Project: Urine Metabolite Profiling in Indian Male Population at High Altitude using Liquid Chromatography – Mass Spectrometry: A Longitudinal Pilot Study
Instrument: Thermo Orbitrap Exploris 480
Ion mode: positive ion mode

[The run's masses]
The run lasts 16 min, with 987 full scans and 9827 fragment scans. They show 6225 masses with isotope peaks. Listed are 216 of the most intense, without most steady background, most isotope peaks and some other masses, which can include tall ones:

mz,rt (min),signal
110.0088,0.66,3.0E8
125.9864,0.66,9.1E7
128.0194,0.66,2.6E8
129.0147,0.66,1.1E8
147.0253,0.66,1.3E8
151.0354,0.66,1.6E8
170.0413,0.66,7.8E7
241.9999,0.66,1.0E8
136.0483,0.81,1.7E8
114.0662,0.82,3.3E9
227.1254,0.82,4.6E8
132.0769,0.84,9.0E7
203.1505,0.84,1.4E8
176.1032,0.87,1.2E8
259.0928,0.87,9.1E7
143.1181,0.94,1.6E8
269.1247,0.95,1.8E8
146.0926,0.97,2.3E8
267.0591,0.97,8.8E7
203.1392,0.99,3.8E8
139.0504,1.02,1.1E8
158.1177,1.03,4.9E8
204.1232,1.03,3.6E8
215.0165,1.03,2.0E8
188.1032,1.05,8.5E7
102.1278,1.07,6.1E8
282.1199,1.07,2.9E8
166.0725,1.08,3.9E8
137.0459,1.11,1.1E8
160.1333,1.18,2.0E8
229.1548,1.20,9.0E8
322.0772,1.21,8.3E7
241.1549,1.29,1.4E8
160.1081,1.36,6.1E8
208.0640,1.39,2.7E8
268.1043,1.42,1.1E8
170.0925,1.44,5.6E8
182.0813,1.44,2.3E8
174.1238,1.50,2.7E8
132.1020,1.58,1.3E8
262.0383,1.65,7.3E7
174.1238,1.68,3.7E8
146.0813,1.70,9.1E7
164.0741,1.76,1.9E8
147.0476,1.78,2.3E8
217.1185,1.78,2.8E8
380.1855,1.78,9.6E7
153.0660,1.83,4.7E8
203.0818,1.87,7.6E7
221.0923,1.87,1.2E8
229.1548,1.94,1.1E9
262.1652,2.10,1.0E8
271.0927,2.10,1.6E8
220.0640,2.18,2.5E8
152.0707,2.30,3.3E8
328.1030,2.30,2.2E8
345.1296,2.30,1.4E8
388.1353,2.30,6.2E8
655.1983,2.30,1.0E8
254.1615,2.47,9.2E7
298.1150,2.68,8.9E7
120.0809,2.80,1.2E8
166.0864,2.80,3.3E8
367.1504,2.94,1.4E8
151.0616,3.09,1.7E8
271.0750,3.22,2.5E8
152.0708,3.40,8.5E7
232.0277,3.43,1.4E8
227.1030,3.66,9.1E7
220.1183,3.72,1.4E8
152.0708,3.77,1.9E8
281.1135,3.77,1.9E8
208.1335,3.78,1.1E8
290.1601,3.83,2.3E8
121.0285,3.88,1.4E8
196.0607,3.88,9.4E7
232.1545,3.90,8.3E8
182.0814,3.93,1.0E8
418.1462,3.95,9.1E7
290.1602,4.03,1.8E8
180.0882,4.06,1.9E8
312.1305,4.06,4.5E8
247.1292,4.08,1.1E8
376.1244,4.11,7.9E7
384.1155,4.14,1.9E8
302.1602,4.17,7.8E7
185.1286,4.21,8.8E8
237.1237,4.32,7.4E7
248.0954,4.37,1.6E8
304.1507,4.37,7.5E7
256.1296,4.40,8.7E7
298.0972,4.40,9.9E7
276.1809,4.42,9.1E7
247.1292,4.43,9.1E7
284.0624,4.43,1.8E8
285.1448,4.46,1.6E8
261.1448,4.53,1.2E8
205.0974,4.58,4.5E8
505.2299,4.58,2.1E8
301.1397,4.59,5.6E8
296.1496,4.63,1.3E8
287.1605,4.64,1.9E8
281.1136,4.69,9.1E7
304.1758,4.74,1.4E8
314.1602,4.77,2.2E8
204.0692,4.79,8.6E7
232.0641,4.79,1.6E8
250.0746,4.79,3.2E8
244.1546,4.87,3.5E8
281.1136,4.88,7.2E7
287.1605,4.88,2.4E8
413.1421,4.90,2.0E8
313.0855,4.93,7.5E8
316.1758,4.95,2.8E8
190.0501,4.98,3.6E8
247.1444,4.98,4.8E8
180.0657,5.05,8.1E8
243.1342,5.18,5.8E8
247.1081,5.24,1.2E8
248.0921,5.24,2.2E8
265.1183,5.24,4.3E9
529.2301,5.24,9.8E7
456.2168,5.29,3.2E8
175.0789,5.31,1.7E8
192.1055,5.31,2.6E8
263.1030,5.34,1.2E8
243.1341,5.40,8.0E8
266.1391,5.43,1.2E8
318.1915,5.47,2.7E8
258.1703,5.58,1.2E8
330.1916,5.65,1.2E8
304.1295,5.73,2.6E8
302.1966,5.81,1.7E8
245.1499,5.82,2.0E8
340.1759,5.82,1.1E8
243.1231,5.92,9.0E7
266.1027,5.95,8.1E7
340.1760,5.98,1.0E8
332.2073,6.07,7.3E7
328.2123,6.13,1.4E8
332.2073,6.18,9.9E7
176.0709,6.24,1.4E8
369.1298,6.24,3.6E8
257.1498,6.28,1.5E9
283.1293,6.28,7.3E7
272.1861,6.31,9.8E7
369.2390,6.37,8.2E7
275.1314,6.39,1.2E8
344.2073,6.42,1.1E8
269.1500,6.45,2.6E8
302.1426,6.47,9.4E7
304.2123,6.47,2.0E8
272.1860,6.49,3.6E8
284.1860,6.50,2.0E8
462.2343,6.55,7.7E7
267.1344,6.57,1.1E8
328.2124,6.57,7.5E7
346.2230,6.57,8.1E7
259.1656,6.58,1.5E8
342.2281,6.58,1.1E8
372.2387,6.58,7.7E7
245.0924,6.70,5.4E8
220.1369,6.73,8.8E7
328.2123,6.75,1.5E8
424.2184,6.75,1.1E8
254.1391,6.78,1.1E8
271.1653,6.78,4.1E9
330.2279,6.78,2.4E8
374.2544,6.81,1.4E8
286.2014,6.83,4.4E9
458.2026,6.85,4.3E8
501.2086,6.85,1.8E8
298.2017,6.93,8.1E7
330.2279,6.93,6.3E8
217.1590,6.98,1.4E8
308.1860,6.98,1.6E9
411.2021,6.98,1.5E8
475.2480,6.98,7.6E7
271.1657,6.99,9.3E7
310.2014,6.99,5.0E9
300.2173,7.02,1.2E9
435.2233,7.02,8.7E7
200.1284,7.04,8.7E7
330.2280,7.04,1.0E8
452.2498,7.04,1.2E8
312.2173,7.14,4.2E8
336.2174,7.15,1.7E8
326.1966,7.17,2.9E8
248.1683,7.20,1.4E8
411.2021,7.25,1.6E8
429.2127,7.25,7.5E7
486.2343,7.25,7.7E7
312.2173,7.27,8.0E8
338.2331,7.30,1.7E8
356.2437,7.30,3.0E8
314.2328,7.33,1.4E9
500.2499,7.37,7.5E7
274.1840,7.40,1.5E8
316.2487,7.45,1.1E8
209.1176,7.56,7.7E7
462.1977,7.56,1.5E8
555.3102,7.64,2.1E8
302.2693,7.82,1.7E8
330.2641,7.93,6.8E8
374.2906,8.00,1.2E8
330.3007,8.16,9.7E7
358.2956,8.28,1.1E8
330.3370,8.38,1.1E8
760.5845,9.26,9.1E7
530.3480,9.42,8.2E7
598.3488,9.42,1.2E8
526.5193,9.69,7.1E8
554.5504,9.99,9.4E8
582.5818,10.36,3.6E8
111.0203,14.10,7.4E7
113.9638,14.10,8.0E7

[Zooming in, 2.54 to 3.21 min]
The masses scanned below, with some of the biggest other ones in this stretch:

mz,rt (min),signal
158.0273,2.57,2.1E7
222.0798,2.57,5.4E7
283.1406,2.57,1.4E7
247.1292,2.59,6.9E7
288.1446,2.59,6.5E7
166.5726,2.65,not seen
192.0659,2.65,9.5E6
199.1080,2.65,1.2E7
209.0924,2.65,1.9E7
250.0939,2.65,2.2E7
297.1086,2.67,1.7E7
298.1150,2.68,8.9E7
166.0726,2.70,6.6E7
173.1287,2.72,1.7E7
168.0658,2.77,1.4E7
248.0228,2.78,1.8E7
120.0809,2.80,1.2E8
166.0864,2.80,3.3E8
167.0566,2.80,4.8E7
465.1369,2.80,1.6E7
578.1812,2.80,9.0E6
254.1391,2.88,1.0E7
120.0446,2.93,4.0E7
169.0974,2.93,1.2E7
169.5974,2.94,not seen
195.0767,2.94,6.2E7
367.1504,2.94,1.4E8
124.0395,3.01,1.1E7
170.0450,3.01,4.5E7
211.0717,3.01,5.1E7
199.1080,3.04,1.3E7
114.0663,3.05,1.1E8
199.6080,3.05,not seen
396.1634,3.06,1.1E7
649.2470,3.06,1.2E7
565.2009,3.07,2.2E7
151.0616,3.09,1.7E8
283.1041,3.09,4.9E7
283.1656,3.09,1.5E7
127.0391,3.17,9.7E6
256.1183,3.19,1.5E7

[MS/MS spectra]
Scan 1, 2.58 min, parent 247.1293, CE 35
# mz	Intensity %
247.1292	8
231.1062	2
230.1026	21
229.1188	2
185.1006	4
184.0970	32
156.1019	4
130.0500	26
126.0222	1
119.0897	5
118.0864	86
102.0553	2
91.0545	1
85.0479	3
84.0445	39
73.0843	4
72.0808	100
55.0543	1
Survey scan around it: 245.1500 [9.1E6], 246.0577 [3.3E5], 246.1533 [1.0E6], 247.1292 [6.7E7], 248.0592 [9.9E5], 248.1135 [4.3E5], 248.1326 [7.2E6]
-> Likely gamma-glutamylvaline, CC(C)C(NC(=O)CCC(N)C(=O)O)C(=O)O (C10H18N2O5, [M+H]+). (p = 0.71). Class: Carboxylic acids and derivatives.
Peak assignments: 247.1292 C10H19N2O5+ precursor; 230.1026 C10H16NO5+ (loss of NH3); 184.0970 C9H14NO3+ (loss of CH5NO2); 156.1019 C8H14NO2+ (loss of C2H5NO3); 130.0500 C5H8NO3+ (piece *C(=O)CCC(N)C(=O)O); 118.0864 C5H12NO2+ (piece *NC(C(=O)O)C(C)C); 84.0445 C4H6NO+; 72.0808 C4H10N+ valine immonium
Ranked candidates for C10H18N2O5 [M+H]+: gamma-glutamylvaline, CC(C)C(NC(=O)CCC(N)C(=O)O)C(=O)O 0.71; 2-amino-5-[[(1S)-1-carboxybutyl]amino]-5-oxopentanoic acid, CCCC(NC(=O)CCC(N)C(=O)O)C(=O)O 0.04; something else 0.25

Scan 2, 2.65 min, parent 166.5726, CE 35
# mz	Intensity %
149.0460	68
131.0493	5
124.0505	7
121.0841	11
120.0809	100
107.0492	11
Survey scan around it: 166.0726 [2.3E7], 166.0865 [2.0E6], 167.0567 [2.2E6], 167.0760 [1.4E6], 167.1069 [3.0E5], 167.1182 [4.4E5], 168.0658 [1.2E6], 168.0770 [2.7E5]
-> Unassigned.

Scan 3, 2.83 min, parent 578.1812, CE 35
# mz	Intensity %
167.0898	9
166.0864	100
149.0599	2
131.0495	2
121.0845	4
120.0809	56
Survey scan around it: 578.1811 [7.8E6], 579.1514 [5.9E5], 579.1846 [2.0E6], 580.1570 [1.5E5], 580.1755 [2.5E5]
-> Formula candidates: C26H32N3O10S+ 0.38. Small ions: 166.0864 C9H12NO2+, 120.0809 C8H10N+.

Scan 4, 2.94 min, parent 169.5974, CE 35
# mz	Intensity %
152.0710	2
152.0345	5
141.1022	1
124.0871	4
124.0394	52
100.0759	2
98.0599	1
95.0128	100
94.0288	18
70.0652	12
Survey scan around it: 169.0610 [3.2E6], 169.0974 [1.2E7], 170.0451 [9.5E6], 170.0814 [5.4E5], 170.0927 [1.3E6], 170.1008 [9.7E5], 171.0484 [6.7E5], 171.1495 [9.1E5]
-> Unknown.

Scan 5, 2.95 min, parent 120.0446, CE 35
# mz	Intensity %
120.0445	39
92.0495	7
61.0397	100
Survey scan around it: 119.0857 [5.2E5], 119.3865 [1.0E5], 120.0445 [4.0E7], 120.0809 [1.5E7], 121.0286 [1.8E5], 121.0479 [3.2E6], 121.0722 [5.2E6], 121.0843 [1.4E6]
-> Composition C7H6NO+; not identified further. Possibly formed in the source. Much of the strong signal is not assigned to this ion.

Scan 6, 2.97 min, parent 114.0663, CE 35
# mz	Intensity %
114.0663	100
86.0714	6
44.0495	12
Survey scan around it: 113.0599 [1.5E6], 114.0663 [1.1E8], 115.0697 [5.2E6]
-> Likely Creatinine, CN1CC(=O)NC1=N (C4H7N3O, [M+H]+). (p = 0.85).
Peak assignments: 114.0663 C4H8N3O+ precursor; 86.0714 C3H8N3+ (loss of CO); 44.0495 C2H6N+ (loss of C2H2N2O)
Ranked candidates for C4H7N3O [M+H]+: Creatinine, CN1CC(=O)NC1=N 0.85; something else 0.15

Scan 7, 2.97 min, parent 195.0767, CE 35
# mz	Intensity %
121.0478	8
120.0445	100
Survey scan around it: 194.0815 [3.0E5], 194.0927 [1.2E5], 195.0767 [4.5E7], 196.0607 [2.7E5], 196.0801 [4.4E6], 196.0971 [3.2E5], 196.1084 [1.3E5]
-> Best structure, with high confidence: 4-Aminohippuric acid, Nc1ccc(C(=O)NCC(=O)O)cc1 (C9H10N2O3, [M+H]+). (p = 0.94).
Peak assignments: 120.0445 C7H6NO+ (piece *C(=O)c1ccc(N)cc1)
Ranked candidates for C9H10N2O3 [M+H]+: 4-Aminohippuric acid, Nc1ccc(C(=O)NCC(=O)O)cc1 0.94; something else 0.06

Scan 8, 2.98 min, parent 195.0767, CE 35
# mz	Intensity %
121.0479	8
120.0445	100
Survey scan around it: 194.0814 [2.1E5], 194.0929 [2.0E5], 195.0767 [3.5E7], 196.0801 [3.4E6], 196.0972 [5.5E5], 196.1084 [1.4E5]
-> Best structure, with high confidence: 4-Aminohippuric acid, Nc1ccc(C(=O)NCC(=O)O)cc1 (C9H10N2O3, [M+H]+). (p = 0.94).
Peak assignments: 120.0445 C7H6NO+ (piece *C(=O)c1ccc(N)cc1)
Ranked candidates for C9H10N2O3 [M+H]+: 4-Aminohippuric acid, Nc1ccc(C(=O)NCC(=O)O)cc1 0.94; something else 0.06

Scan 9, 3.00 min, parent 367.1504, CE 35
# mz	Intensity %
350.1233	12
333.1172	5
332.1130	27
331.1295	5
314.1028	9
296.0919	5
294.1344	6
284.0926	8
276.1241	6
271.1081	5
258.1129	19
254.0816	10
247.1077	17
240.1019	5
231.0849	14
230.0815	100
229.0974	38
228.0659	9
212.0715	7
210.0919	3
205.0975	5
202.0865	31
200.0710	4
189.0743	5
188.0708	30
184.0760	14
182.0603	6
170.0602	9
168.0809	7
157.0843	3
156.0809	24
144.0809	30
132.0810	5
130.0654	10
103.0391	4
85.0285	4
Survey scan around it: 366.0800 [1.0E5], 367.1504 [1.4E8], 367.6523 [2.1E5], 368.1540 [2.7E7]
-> [M+H]+ of C17H22N2O7; probably 1-beta-D-Glucopyranosyl-L-tryptophan, NC(Cc1cn(C2OC(CO)C(O)C(O)C2O)c2ccccc12)C(=O)O or a near isomer. (p = 0.75).
Peak assignments: 350.1233 C17H20NO7+ (loss of NH3); 332.1130 C17H18NO6+ (loss of H2O + NH3); 331.1295 C17H19N2O5+ (loss of 2 H2O); 314.1028 C17H16NO5+ (loss of 2 H2O + NH3); 296.0919 C17H14NO4+; 294.1344 C15H20NO5+ (loss of C2H3NO2); 284.0926 C16H14NO4+; 276.1241 C15H18NO4+ (loss of C2H5NO3); 271.1081 C15H15N2O3+; 258.1129 C15H16NO3+; 254.0816 C15H12NO3+; 247.1077 C13H15N2O3+; 240.1019 C15H14NO2+; 230.0815 C13H12NO3+; 229.0974 C13H13N2O2+; 205.0975 C11H13N2O2+; 202.0865 C12H12NO2+; 188.0708 C11H10NO2+; 184.0760 C12H10NO+; 182.0603 C12H8NO+; 170.0602 C11H8NO+; 168.0809 C12H10N+; 156.0809 C11H10N+; 144.0809 C10H10N+; 132.0810 C9H10N+; 130.0654 C9H8N+; 85.0285 C4H5O2+

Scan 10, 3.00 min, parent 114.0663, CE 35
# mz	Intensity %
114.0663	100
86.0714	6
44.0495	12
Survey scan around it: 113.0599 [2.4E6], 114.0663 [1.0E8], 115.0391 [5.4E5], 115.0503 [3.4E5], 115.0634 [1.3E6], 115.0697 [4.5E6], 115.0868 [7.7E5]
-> Likely Creatinine, CN1CC(=O)NC1=N (C4H7N3O, [M+H]+). (p = 0.85).
Peak assignments: 114.0663 C4H8N3O+ precursor; 86.0714 C3H8N3+ (loss of CO); 44.0495 C2H6N+ (loss of C2H2N2O)
Ranked candidates for C4H7N3O [M+H]+: Creatinine, CN1CC(=O)NC1=N 0.85; something else 0.15

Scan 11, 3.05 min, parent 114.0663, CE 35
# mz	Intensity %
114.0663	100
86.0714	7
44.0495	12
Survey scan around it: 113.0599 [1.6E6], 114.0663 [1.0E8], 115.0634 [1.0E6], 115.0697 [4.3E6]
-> Likely Creatinine, CN1CC(=O)NC1=N (C4H7N3O, [M+H]+). (p = 0.85).
Peak assignments: 114.0663 C4H8N3O+ precursor; 86.0714 C3H8N3+ (loss of CO); 44.0495 C2H6N+ (loss of C2H2N2O)
Ranked candidates for C4H7N3O [M+H]+: Creatinine, CN1CC(=O)NC1=N 0.85; something else 0.15

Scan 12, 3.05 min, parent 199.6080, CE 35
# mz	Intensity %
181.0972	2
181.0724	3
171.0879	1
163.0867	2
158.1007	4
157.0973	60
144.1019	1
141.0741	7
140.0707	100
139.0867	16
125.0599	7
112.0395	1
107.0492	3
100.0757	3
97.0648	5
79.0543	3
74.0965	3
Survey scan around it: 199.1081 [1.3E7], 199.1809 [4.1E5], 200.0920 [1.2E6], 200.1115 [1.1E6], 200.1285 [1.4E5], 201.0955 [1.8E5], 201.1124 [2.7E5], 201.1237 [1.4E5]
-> Unassigned.

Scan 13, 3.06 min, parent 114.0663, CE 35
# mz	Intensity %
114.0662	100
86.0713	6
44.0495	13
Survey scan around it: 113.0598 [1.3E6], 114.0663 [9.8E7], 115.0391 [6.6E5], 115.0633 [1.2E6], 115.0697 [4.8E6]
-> Likely Creatinine, CN1CC(=O)NC1=N (C4H7N3O, [M+H]+). (p = 0.85).
Peak assignments: 114.0662 C4H8N3O+ precursor; 86.0713 C3H8N3+ (loss of CO); 44.0495 C2H6N+ (loss of C2H2N2O)
Ranked candidates for C4H7N3O [M+H]+: Creatinine, CN1CC(=O)NC1=N 0.85; something else 0.15

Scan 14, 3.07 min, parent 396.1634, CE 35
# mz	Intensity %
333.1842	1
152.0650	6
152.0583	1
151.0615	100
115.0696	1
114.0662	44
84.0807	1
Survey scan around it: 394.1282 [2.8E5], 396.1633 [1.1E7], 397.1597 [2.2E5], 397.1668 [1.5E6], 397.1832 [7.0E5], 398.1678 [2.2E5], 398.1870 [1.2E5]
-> Formula candidates: C15H22N7O6+ 0.15. Small ions: 151.0615 C6H7N4O+, 114.0662 C4H8N3O+.

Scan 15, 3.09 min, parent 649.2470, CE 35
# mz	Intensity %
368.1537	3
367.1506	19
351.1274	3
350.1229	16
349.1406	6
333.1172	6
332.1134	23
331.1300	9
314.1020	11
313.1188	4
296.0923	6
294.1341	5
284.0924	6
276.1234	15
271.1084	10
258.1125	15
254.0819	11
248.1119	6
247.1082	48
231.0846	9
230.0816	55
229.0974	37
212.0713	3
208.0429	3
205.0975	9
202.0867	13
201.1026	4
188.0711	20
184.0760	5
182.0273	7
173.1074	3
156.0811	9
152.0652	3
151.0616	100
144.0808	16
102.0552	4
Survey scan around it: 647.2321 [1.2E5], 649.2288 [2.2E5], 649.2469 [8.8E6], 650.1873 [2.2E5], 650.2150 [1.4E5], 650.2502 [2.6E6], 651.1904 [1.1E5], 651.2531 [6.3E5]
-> Small ions: 156.0811 C11H10N+, 151.0616 C6H7N4O+, 144.0808 C10H10N+.

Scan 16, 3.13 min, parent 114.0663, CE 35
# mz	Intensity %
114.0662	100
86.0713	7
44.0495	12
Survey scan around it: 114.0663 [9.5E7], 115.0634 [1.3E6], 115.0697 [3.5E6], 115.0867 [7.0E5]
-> Likely Creatinine, CN1CC(=O)NC1=N (C4H7N3O, [M+H]+). (p = 0.85).
Peak assignments: 114.0662 C4H8N3O+ precursor; 86.0713 C3H8N3+ (loss of CO); 44.0495 C2H6N+ (loss of C2H2N2O)
Ranked candidates for C4H7N3O [M+H]+: Creatinine, CN1CC(=O)NC1=N 0.85; something else 0.15

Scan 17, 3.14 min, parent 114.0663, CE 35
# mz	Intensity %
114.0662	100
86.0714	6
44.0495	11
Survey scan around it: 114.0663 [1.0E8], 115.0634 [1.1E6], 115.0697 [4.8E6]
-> Likely Creatinine, CN1CC(=O)NC1=N (C4H7N3O, [M+H]+). (p = 0.85).
Peak assignments: 114.0662 C4H8N3O+ precursor; 86.0714 C3H8N3+ (loss of CO); 44.0495 C2H6N+ (loss of C2H2N2O)
Ranked candidates for C4H7N3O [M+H]+: Creatinine, CN1CC(=O)NC1=N 0.85; something else 0.15

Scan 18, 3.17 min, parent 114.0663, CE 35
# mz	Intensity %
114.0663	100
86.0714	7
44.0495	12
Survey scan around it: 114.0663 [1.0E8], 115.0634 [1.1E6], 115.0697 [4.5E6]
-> Likely Creatinine, CN1CC(=O)NC1=N (C4H7N3O, [M+H]+). (p = 0.85).
Peak assignments: 114.0663 C4H8N3O+ precursor; 86.0714 C3H8N3+ (loss of CO); 44.0495 C2H6N+ (loss of C2H2N2O)
Ranked candidates for C4H7N3O [M+H]+: Creatinine, CN1CC(=O)NC1=N 0.85; something else 0.15

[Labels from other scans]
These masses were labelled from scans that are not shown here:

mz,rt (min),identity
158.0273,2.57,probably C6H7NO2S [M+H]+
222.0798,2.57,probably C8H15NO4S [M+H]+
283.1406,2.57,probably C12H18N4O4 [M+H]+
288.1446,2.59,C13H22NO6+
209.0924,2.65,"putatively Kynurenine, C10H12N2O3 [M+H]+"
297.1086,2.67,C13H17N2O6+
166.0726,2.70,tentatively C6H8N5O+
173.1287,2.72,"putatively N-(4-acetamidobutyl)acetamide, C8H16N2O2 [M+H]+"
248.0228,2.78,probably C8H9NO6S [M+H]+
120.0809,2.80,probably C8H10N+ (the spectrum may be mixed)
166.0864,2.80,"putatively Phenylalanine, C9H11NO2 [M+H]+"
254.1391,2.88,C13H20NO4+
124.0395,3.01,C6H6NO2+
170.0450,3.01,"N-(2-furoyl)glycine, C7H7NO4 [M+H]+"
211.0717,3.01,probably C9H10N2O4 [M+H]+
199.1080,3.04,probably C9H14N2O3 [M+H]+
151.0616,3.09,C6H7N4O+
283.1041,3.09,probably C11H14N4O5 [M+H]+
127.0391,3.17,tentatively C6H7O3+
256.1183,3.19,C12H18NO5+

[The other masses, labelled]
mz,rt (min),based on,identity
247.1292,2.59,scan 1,"likely gamma-glutamylvaline, C10H18N2O5 [M+H]+"
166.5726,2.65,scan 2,unlabelled
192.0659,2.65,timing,probably [M+H-NH3]+ of the molecule that gives 209.0924 (putatively Kynurenine)
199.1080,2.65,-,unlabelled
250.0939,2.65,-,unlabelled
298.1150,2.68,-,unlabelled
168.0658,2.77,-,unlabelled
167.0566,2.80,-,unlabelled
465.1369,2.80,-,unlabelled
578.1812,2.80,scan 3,unlabelled
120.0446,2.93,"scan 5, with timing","C7H6NO+, probably an in-source fragment of the molecule that gives 195.0767 (4-Aminohippuric acid)"
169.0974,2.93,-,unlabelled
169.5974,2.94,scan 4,unlabelled
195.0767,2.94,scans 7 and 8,"4-Aminohippuric acid, C9H10N2O3 [M+H]+"
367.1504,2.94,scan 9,"likely 1-beta-D-Glucopyranosyl-L-tryptophan or an isomer, C17H22N2O7 [M+H]+"
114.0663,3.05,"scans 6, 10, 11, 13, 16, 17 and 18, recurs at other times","likely Creatinine, C4H7N3O [M+H]+ (perhaps background, or a peak's tail)"
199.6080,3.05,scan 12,unlabelled
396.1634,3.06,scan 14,unlabelled
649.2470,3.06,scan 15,unlabelled
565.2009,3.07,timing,probably [2M+H]+ of the molecule that gives 283.1041 (C11H14N4O5)
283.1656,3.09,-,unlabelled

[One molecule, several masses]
- At 2.65 min, 2 masses probably come from one molecule, putatively Kynurenine (C10H12N2O3): 209.0924 [M+H]+ and 192.0659 [M+H-NH3]+.
- At 2.94 min, 2 masses probably come from one molecule, 4-Aminohippuric acid (C9H10N2O3): 195.0767 [M+H]+ and 120.0446 fragment.
- At 3.09 min, 2 masses probably come from one molecule, C11H14N4O5: 283.1041 [M+H]+ and 565.2009 [2M+H]+.